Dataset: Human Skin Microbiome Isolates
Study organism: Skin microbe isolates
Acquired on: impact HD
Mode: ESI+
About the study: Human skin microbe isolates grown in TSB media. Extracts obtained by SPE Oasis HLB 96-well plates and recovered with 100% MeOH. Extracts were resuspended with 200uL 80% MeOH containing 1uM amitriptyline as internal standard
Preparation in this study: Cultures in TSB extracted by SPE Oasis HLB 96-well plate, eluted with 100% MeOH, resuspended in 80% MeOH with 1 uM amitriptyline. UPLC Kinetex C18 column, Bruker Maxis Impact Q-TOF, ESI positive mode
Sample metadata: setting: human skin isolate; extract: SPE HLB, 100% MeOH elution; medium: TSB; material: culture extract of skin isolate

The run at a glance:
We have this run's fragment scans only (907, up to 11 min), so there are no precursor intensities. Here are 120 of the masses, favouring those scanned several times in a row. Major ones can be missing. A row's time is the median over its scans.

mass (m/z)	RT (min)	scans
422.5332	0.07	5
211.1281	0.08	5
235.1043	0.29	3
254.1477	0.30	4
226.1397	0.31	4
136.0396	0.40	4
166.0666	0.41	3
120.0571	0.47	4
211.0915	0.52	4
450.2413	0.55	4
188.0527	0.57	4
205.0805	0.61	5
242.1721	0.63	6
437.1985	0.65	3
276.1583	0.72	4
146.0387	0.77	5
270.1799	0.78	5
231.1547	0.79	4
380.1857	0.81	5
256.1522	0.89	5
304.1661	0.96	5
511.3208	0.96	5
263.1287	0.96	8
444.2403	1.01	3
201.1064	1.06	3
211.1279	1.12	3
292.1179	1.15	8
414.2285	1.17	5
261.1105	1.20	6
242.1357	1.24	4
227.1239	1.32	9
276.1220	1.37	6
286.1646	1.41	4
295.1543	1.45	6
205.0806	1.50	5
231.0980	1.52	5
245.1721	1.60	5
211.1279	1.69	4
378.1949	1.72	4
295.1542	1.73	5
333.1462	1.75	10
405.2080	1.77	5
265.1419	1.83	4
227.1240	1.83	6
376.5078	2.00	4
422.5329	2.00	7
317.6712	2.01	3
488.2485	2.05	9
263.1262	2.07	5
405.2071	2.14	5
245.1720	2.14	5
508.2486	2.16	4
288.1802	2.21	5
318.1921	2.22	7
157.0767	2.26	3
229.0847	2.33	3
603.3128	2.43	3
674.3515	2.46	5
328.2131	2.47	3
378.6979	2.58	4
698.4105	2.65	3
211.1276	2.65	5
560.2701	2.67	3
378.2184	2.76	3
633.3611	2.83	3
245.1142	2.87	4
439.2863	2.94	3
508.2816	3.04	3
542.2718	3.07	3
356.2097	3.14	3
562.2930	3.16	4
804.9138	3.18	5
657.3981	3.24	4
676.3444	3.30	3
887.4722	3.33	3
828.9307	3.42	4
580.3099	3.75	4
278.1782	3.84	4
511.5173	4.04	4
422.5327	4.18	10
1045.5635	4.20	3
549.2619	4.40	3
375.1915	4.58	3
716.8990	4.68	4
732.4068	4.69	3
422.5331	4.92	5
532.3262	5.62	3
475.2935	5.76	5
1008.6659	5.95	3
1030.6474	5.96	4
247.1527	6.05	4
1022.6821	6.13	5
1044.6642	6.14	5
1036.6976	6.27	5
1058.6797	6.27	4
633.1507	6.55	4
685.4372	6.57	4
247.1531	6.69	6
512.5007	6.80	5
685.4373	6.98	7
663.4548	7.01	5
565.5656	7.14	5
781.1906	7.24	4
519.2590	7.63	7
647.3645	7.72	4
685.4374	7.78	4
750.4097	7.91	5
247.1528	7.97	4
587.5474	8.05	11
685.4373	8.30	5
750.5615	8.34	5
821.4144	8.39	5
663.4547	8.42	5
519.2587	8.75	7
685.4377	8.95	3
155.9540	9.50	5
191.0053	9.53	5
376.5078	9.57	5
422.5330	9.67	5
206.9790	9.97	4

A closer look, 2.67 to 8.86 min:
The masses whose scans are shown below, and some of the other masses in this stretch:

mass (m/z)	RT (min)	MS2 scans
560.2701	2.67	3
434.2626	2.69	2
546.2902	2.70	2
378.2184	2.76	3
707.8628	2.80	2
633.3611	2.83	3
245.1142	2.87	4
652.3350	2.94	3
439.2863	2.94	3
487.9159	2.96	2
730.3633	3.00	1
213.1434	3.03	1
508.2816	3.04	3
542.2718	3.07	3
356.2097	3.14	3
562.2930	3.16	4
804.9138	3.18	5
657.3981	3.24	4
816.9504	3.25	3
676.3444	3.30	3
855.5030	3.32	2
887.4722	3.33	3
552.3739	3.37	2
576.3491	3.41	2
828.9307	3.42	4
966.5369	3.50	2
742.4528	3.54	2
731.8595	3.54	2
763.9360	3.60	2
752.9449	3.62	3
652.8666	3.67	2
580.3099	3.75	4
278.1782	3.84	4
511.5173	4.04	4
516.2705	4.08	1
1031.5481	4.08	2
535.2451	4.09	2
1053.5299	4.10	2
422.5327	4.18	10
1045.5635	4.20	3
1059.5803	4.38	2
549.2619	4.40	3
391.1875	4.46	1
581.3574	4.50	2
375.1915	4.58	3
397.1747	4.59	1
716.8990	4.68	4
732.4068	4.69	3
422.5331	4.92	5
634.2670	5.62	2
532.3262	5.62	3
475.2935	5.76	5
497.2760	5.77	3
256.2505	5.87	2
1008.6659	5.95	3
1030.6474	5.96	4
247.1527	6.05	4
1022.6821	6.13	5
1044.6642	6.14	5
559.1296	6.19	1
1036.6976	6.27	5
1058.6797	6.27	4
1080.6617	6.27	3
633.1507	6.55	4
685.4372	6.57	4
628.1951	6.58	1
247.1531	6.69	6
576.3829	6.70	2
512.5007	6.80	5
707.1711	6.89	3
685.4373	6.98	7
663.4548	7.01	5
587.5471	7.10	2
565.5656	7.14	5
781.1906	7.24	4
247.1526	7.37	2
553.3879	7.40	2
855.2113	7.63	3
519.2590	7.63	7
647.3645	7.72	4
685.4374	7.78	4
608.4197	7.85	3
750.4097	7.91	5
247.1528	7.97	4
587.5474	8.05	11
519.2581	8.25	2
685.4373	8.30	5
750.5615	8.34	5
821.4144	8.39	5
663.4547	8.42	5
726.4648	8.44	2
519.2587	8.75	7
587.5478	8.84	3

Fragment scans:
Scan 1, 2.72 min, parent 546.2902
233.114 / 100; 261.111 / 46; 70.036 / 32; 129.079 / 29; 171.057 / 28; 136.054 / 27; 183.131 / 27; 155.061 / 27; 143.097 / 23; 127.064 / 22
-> No confident match or formula.

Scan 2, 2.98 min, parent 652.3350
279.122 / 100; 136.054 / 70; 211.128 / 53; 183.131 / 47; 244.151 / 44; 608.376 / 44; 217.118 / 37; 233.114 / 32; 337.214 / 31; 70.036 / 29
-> Not annotated.

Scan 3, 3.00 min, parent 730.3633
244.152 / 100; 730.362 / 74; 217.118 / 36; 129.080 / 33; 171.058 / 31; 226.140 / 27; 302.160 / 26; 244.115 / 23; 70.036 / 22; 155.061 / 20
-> Unassigned.

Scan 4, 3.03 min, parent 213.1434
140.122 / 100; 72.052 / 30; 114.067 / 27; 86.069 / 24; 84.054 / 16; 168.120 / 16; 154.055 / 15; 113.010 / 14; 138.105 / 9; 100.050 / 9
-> No annotation.

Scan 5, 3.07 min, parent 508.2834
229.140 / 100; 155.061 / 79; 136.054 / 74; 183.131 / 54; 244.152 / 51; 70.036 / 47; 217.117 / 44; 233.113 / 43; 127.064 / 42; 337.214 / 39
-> Fragments with one fitting formula: 155.061 C10H7N2+.

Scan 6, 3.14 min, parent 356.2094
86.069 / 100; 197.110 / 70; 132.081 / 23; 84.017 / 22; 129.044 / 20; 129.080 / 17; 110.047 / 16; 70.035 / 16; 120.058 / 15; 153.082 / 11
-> Fragments with one fitting formula: 132.081 C9H10N+.

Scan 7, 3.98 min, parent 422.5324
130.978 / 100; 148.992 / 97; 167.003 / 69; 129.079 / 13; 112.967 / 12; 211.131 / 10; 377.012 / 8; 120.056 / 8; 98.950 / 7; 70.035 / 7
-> Likely inorganic or metal-containing ion. Confidence 0.80.

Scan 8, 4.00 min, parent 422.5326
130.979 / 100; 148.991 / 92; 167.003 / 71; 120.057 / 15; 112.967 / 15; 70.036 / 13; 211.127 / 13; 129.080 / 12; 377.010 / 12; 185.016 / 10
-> Likely inorganic or metal-containing ion. Confidence 0.80.

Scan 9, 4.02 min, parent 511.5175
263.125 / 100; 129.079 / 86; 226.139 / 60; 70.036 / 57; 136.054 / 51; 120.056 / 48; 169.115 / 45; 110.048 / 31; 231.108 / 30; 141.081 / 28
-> No confident match or formula.

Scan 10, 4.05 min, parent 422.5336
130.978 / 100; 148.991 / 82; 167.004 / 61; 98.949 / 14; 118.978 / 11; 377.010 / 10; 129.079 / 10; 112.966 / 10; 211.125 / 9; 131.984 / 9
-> Likely inorganic or metal-containing ion. Confidence 0.80.

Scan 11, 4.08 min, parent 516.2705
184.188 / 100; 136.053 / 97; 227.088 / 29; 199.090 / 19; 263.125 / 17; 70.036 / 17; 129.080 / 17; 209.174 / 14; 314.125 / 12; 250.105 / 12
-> Unknown.

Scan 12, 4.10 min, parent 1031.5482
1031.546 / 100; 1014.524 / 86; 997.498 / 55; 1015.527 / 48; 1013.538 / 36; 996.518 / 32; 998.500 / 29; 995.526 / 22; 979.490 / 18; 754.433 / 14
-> Neutral losses: H2O to 1013.538, 2 H2O to 995.526.

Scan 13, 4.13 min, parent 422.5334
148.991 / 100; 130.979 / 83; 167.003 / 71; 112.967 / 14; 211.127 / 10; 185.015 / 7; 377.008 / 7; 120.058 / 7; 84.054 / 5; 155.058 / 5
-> Likely inorganic or metal-containing ion. Confidence 0.80.

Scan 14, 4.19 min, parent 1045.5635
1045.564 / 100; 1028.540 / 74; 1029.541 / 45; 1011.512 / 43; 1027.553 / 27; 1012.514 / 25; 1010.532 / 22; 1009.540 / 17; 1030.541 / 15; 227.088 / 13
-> Neutral losses: H2O to 1027.553, 2 H2O to 1009.540.

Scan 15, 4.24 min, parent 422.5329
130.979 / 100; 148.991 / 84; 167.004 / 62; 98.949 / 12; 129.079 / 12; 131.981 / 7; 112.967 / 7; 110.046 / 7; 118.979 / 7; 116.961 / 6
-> Likely inorganic or metal-containing ion. Confidence 0.80.

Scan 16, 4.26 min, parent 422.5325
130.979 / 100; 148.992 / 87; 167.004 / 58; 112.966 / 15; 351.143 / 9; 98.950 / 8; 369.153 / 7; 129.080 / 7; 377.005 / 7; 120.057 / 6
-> Likely inorganic or metal-containing ion. Confidence 0.80.

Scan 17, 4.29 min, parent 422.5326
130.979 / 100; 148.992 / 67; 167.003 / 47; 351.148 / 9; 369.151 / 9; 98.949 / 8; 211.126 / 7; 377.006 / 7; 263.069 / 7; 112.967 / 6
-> Likely inorganic or metal-containing ion. Confidence 0.80.

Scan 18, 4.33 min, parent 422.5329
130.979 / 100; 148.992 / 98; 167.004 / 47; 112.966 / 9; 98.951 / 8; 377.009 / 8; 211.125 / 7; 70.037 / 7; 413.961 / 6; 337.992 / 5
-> Likely inorganic or metal-containing ion. Confidence 0.80.

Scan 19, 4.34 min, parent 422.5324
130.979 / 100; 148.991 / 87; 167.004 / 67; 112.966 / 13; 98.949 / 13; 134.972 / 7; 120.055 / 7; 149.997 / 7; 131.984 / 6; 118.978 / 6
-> Likely inorganic or metal-containing ion. Confidence 0.80.

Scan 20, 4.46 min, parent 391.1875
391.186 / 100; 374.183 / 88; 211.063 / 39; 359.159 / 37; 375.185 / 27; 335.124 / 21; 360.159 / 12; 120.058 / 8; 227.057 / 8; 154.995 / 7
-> Neutral losses: C4H8 to 335.124. Formula candidates: C20H27N2O6+ 0.22.

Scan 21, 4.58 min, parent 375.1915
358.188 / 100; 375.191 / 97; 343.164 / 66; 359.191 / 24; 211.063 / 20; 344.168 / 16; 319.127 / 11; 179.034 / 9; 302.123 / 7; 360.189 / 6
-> Neutral losses: CH4O to 343.164, C4H8 to 319.127. Ion formula probably C20H27N2O5+. This ion alone may not settle the call. Confidence 0.56.

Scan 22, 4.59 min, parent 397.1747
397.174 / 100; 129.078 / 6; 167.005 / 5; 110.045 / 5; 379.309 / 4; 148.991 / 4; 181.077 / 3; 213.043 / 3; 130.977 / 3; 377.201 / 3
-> Ion formula probably C20H26N2NaO5+. A better scan would help confirm this.

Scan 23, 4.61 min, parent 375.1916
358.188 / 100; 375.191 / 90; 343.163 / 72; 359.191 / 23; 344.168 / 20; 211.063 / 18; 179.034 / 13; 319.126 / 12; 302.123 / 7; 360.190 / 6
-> Ion formula probably C20H27N2O5+. This ion alone may not settle the call. Confidence 0.61.

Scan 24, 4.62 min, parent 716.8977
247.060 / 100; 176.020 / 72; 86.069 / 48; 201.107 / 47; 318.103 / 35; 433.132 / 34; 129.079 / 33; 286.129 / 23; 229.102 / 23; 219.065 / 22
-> No annotation.

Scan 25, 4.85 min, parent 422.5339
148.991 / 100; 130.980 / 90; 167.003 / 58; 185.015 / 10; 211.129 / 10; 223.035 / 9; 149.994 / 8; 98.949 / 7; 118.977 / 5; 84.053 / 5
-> Likely inorganic or metal-containing ion. Confidence 0.80.

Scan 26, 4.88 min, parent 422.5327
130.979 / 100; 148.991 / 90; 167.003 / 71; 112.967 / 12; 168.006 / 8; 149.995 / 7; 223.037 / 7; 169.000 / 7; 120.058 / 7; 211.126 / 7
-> Likely inorganic or metal-containing ion. Confidence 0.80.

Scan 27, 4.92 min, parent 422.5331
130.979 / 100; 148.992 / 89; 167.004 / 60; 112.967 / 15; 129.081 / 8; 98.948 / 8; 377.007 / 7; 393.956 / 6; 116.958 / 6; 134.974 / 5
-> Likely inorganic or metal-containing ion. Confidence 0.80.

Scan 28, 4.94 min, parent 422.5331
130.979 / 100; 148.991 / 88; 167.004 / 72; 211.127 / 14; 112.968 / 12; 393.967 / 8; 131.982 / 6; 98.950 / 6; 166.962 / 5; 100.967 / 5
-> Likely inorganic or metal-containing ion. Confidence 0.80.

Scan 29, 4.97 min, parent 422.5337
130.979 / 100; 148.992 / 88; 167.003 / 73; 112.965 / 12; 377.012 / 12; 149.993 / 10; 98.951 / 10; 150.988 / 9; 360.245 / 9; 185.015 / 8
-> Likely inorganic or metal-containing ion. Confidence 0.80.

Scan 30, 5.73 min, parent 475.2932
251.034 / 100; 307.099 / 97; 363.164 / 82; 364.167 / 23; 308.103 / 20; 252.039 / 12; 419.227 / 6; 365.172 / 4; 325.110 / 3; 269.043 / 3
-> Ion formula probably C26H35N8O+. This ion alone may not settle the call. Much of the strong signal is not assigned to this ion.

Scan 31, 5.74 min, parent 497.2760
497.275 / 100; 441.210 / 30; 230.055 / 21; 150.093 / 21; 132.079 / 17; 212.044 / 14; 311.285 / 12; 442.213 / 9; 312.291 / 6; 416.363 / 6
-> Ion formula probably C27H37N4O5+. A better scan would help confirm this.

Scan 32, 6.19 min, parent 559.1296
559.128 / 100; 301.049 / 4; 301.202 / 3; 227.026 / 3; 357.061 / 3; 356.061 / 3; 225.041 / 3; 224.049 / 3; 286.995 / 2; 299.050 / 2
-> Ion formula probably C26H25ClN6NaO3S+. A better scan would help confirm this. Confidence 0.69.
Structure candidates for C26H25ClN6O3S [M+Na]+, most likely first:
N#CCCN(C1CCCC1)S(=O)(=O)c1ccc(Nc2ncc3c(n2)-c2ccc(Cl)cc2NC(=O)C3)cc1: 0.08
[C-]#[N+]CCN(C1CCCC1)S(=O)(=O)c1ccc(Nc2ncc3c(n2)-c2ccc(Cl)cc2NC(=O)C3)cc1: 0.03
not listed: 0.89

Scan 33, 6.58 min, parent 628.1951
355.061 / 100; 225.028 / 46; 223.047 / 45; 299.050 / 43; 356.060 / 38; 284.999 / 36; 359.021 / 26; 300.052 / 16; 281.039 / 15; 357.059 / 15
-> Unassigned.

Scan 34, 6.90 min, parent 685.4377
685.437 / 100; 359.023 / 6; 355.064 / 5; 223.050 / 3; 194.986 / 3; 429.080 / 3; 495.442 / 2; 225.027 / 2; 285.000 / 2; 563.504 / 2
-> The ion is C42H63NaO4P+. This ion alone may not settle the call.

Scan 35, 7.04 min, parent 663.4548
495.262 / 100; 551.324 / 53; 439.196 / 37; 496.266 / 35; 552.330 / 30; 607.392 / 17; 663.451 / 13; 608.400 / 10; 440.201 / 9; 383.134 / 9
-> Neutral losses: C4H8 to 607.392. The ion is C42H64O4P+. A better scan would help confirm this.

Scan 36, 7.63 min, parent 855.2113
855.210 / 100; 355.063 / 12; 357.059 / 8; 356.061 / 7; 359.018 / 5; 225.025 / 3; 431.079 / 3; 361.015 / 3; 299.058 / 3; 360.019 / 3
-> Ion formula probably C42H40NaO18+. A better scan would help confirm this. Confidence 0.77.

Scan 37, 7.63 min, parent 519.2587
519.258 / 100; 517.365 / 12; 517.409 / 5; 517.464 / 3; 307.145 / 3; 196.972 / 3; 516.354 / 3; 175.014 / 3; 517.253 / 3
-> Ion formula probably C27H34F3N4O3+. A better scan would help confirm this.

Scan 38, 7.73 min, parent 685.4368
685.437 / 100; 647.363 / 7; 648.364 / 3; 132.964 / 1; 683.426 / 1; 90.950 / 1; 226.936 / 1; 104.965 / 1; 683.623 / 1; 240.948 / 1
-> Ion formula probably C42H63NaO4P+. This ion alone may not settle the call.

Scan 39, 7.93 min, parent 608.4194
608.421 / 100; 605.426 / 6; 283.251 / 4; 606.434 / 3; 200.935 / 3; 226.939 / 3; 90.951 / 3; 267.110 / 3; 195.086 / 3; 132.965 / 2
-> Ion formula probably C31H64NO6P2+. A better scan would help confirm this.

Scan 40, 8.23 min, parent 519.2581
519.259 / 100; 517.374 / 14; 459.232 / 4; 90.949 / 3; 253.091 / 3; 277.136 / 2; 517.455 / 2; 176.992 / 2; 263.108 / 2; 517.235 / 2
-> Ion formula probably C27H34F3N4O3+. A better scan would help confirm this.

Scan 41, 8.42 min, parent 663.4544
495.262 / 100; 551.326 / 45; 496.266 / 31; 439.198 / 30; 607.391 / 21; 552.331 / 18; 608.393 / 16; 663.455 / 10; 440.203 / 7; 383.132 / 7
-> Neutral losses: C4H8 to 607.391. The ion is C42H64O4P+. A better scan would help confirm this.

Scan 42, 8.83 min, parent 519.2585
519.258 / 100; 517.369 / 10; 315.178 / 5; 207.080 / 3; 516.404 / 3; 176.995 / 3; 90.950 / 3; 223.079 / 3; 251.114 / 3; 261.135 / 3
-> Ion formula probably C27H34F3N4O3+. A better scan would help confirm this.

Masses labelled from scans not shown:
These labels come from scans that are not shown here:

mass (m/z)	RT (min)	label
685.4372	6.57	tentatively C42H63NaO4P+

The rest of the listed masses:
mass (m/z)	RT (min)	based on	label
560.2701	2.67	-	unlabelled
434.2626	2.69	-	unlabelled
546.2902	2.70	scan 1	unlabelled
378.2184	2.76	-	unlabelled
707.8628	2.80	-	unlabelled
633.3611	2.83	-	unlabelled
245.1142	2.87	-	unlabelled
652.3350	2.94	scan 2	unlabelled
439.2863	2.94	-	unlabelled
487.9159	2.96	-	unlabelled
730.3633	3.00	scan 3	unlabelled
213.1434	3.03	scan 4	unlabelled
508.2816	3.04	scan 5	unlabelled
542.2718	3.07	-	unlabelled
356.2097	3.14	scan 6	unlabelled
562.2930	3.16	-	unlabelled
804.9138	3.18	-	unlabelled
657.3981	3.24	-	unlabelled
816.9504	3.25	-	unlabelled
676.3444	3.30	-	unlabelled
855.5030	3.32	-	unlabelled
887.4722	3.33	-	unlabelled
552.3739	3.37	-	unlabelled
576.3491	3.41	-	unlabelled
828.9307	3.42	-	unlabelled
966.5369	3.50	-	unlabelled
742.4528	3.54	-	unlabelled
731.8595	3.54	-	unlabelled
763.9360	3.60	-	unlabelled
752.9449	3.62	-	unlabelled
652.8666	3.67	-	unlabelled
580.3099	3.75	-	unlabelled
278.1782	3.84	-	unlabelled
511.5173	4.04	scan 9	unlabelled
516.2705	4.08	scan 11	unlabelled
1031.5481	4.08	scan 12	unlabelled
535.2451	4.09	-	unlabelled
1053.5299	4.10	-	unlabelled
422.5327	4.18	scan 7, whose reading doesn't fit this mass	unlabelled
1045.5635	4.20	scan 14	unlabelled
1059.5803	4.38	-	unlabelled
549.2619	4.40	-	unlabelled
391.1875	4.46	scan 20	unlabelled
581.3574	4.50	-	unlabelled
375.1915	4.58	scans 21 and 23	tentatively C20H27N2O5+
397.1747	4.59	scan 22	tentatively C20H26N2NaO5+
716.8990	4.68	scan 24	unlabelled
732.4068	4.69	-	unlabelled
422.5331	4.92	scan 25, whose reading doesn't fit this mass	unlabelled
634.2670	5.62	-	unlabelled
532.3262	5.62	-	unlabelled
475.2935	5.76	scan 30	tentatively C26H35N8O+ (the spectrum may be mixed)
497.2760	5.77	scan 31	tentatively C27H37N4O5+
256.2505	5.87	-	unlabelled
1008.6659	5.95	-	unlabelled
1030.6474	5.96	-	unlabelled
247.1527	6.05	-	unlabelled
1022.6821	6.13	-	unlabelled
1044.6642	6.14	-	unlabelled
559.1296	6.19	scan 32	tentatively C26H25ClN6NaO3S+
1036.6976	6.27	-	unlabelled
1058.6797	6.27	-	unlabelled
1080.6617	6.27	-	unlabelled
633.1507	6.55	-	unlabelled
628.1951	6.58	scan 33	unlabelled
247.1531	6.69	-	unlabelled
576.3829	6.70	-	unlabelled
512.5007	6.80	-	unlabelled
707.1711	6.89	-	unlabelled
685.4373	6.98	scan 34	probably C42H63NaO4P+
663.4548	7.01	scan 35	probably C42H64O4P+
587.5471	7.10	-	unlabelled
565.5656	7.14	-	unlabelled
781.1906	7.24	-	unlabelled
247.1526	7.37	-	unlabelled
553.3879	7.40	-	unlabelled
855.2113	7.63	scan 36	tentatively C42H40NaO18+
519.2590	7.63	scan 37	tentatively C27H34F3N4O3+
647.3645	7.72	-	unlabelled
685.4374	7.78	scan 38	tentatively C42H63NaO4P+
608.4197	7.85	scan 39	tentatively C31H64NO6P2+
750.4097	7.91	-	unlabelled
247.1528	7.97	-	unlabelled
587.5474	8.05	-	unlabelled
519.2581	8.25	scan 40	tentatively C27H34F3N4O3+
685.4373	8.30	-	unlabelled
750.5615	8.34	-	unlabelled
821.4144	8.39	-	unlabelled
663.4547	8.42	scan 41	probably C42H64O4P+
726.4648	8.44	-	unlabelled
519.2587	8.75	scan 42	tentatively C27H34F3N4O3+
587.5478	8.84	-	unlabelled